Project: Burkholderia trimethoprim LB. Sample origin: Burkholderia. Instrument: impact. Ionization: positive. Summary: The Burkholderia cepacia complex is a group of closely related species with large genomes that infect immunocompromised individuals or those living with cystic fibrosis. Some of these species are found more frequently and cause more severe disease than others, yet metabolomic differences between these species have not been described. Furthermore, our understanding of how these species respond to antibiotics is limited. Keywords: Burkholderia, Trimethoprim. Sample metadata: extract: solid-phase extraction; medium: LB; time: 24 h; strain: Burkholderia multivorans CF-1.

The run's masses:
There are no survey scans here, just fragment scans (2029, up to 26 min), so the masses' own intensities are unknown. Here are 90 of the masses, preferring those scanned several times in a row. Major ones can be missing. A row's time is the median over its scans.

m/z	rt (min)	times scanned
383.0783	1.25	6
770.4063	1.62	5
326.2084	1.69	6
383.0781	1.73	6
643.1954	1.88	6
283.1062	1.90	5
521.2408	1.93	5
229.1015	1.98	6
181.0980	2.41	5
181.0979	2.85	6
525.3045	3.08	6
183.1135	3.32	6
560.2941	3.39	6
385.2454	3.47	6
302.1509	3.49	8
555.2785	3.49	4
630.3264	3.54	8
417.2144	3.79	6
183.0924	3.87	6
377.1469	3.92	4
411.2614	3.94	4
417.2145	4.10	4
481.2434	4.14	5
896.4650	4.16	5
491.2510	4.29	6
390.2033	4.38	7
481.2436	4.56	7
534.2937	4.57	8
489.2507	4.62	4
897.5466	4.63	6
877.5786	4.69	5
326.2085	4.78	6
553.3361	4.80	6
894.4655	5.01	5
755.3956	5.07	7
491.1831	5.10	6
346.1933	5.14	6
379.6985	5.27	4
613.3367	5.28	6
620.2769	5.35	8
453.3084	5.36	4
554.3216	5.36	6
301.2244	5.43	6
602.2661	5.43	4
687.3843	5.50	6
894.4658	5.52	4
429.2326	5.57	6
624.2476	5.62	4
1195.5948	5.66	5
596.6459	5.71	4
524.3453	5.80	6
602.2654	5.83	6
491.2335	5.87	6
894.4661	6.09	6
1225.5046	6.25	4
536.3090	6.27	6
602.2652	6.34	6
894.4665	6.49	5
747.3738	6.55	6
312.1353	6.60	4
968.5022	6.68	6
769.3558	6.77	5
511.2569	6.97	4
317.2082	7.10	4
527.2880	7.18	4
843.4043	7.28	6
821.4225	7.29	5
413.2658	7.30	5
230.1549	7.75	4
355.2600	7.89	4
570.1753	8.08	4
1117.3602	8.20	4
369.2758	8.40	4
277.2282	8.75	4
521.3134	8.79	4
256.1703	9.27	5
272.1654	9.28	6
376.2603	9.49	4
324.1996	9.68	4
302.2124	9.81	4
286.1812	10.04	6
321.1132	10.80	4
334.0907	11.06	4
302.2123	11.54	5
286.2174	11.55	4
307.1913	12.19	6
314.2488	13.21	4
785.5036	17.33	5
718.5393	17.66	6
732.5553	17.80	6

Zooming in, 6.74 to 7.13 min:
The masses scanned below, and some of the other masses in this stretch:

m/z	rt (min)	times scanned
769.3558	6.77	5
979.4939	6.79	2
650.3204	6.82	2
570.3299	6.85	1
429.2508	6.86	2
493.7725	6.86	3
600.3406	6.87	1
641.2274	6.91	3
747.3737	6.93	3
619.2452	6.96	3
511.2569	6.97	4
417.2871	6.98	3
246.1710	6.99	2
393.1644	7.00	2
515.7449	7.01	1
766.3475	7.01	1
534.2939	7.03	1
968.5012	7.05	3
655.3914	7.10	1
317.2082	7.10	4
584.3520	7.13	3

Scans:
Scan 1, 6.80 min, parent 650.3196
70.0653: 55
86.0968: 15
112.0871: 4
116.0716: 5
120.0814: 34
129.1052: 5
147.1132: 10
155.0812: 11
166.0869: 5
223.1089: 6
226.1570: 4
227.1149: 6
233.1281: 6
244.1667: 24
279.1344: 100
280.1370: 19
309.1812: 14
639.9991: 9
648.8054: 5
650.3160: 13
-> Tentative composition C34H44N5O8+.

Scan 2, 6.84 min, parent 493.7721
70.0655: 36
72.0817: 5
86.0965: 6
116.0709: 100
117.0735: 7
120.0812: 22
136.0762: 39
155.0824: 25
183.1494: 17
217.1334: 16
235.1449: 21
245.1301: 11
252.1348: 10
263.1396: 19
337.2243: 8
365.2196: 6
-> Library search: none. Formula: undetermined. By mass alone: 136.0762 C8H10NO+, 120.0812 C8H10N+, 116.0709 C5H10NO2+, 86.0965 C5H12N+, 70.0655 C4H8N+. Possible markers: 136.0762 (tyrosine immonium), 120.0812 (phenylalanine immonium), 70.0655 (proline immonium).

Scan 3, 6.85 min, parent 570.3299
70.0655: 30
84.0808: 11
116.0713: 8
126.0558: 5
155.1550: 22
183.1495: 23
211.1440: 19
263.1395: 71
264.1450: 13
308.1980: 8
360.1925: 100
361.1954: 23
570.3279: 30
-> C30H44N5O6+; most likely C30H43N5O6 as [M+H]+. No structure assigned. Likely class: Polypeptides.
Structure candidates for C30H43N5O6 [M+H]+, most likely first:
- 0.24 CC(C)CC(N)C(=O)N1CCCC1C(=O)N1CCCC1C(=O)N1CCCC1C(=O)NC(Cc1ccccc1)C(=O)O
- 0.05 CCC(C)C(NC(=O)C1CCCN1)C(=O)N1CCCC1C(=O)N1CCCC1C(=O)NC(Cc1ccccc1)C(=O)O (in silico)
- 0.03 CCC(C)C(N)C(=O)N1CCCC1C(=O)N1CCCC1C(=O)N1CCCC1C(=O)NC(Cc1ccccc1)C(=O)O (in silico)
- 0.68 other

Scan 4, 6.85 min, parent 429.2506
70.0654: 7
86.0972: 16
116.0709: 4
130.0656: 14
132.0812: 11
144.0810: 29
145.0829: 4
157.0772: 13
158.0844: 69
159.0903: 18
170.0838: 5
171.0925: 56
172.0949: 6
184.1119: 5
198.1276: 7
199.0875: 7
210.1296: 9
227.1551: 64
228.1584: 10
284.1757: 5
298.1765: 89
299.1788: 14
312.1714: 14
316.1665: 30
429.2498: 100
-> C23H33N4O4+; most likely C23H32N4O4 as [M+H]+. No structure assigned.

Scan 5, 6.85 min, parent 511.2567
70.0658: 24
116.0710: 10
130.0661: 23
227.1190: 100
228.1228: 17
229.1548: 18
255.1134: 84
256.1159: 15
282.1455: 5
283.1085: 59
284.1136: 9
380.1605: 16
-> C27H35N4O6+; most likely C27H34N4O6 as [M+H]+. No structure assigned.

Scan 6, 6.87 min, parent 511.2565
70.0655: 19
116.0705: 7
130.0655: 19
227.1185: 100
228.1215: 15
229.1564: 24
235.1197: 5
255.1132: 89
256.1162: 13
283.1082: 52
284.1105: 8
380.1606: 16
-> C27H35N4O6+; most likely C27H34N4O6 as [M+H]+. No structure assigned.

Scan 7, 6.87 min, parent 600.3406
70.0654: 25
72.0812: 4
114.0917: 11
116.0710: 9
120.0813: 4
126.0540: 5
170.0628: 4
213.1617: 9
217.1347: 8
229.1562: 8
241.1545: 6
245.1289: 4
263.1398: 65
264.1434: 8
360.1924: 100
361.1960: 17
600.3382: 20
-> Tentative composition C29H47N5NaO7+. Another ion of the same compound would help confirm this.

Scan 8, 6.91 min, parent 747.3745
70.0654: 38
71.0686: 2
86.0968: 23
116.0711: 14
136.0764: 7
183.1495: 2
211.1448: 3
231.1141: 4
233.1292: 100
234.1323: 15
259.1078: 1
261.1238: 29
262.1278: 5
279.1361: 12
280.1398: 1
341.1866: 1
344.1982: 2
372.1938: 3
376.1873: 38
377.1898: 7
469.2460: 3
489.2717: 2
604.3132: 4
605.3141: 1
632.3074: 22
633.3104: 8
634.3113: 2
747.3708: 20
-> C39H51N6O9+; most likely C39H50N6O9 as [M+H]+. No structure assigned. Likely class: Polypeptides.
Structure candidates for C39H50N6O9 [M+H]+, most likely first:
- 0.16 CC(C)CC(NC(=O)C(Cc1ccccc1)NC(=O)C1CCC(=O)N1)C(=O)N1CCCC1C(=O)NC(Cc1ccc(O)cc1)C(=O)N1CCCC1C(=O)O (in silico)
- 0.84 other

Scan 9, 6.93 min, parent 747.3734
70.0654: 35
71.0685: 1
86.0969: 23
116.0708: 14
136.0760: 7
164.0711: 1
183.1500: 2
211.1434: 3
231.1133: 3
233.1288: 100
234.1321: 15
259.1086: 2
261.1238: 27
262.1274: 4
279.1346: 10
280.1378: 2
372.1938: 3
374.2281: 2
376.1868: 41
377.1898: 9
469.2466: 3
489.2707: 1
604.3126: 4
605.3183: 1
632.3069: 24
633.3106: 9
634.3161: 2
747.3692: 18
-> C39H51N6O9+; most likely C39H50N6O9 as [M+H]+. No structure assigned. Likely class: Polypeptides.
Structure candidates for C39H50N6O9 [M+H]+, most likely first:
- 0.16 CC(C)CC(NC(=O)C(Cc1ccccc1)NC(=O)C1CCC(=O)N1)C(=O)N1CCCC1C(=O)NC(Cc1ccc(O)cc1)C(=O)N1CCCC1C(=O)O (in silico)
- 0.84 other

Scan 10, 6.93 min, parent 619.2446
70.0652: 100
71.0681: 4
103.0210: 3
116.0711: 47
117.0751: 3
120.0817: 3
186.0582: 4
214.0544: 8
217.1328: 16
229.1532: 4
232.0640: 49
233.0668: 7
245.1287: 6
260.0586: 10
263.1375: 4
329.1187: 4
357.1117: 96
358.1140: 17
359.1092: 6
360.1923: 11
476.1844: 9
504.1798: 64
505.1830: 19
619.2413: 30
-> C29H39N4O9S+; most likely C29H38N4O9S as [M+H]+. No structure assigned. Likely class: Carboxylic acids and derivatives.

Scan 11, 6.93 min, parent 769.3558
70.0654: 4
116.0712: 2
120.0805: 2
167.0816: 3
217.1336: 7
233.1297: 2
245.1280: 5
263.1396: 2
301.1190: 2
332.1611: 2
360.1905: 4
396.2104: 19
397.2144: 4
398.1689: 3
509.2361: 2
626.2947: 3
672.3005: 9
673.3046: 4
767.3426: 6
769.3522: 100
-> C39H50N6NaO9+; most likely C39H50N6O9 as [M+Na]+. No structure assigned. Likely class: Polypeptides. Another ion of the same compound would help confirm this.

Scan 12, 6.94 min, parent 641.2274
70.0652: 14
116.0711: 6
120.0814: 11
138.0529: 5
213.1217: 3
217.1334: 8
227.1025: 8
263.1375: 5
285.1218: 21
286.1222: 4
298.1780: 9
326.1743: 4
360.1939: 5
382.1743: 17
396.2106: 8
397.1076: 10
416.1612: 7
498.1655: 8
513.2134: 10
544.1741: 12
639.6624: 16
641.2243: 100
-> Comes out with scan 10, and together they fit one molecule, C29H38N4O9S, as [M+H]+ there and [M+Na]+ here. The ion is then C29H38N4NaO9S+.

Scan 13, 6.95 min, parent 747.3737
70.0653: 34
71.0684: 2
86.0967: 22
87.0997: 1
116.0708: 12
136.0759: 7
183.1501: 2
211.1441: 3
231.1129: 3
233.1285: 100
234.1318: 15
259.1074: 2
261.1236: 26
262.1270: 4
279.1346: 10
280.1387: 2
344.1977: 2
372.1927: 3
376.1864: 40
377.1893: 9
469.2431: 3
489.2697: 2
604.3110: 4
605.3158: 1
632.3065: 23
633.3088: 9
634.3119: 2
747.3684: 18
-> C39H51N6O9+; most likely C39H50N6O9 as [M+H]+. No structure assigned. Likely class: Polypeptides.
Structure candidates for C39H50N6O9 [M+H]+, most likely first:
- 0.16 CC(C)CC(NC(=O)C(Cc1ccccc1)NC(=O)C1CCC(=O)N1)C(=O)N1CCCC1C(=O)NC(Cc1ccc(O)cc1)C(=O)N1CCCC1C(=O)O (in silico)
- 0.84 other

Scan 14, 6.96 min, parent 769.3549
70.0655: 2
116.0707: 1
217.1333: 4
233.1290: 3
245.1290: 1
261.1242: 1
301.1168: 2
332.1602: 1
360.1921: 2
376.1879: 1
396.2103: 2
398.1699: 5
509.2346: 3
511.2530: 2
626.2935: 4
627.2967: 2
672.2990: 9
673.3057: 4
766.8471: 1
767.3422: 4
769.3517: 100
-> C39H50N6NaO9+; most likely C39H50N6O9 as [M+Na]+. No structure assigned. Likely class: Polypeptides. Another ion of the same compound would help confirm this.

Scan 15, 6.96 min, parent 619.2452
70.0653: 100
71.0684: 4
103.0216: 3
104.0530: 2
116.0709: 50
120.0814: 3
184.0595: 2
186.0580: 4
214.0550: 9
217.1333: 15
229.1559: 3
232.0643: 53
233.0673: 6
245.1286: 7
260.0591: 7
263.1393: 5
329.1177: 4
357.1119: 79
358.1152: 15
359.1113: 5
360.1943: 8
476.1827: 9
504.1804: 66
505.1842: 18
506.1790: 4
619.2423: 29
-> C29H39N4O9S+; most likely C29H38N4O9S as [M+H]+. No structure assigned. Likely class: Carboxylic acids and derivatives.

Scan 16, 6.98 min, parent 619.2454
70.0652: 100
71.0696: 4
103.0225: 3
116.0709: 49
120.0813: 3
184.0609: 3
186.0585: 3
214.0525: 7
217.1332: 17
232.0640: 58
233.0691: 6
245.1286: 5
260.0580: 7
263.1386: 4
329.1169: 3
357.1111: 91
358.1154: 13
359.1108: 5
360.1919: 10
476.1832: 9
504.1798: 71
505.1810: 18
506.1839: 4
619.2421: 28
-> C29H39N4O9S+; most likely C29H38N4O9S as [M+H]+. No structure assigned. Likely class: Carboxylic acids and derivatives.

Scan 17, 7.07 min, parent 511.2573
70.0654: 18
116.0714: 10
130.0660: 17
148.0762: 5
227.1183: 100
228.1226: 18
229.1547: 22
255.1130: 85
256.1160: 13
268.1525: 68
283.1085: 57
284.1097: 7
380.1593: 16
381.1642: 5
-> C27H35N4O6+; most likely C27H34N4O6 as [M+H]+. No structure assigned.

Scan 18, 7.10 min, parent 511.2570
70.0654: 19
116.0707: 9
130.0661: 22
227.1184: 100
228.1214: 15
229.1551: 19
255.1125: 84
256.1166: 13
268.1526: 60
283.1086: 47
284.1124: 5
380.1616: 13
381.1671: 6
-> C27H35N4O6+; most likely C27H34N4O6 as [M+H]+. No structure assigned.

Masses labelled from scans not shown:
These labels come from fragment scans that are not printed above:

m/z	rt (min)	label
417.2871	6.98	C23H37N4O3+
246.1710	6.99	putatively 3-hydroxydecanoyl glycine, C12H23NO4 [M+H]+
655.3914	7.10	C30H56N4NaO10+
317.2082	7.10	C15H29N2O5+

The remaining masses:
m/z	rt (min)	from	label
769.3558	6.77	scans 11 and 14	probably C39H50N6O9 [M+Na]+
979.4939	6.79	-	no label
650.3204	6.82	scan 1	tentatively C34H44N5O8+
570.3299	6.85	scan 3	probably C30H43N5O6 [M+H]+
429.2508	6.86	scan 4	probably C23H32N4O4 [M+H]+
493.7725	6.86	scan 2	no label
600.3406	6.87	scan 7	tentatively C29H47N5NaO7+
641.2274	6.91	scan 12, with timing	probably [M+Na]+ of the molecule that gives 619.2452 (C29H38N4O9S)
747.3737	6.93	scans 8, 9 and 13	probably C39H50N6O9 [M+H]+
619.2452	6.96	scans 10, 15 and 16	probably C29H38N4O9S [M+H]+
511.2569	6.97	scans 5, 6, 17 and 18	probably C27H34N4O6 [M+H]+
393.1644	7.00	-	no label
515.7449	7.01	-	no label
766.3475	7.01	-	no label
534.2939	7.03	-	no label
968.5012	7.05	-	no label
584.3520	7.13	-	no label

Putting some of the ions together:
- At 6.96 min, 2 masses probably come from one molecule, C29H38N4O9S: 619.2452 [M+H]+ and 641.2274 [M+Na]+.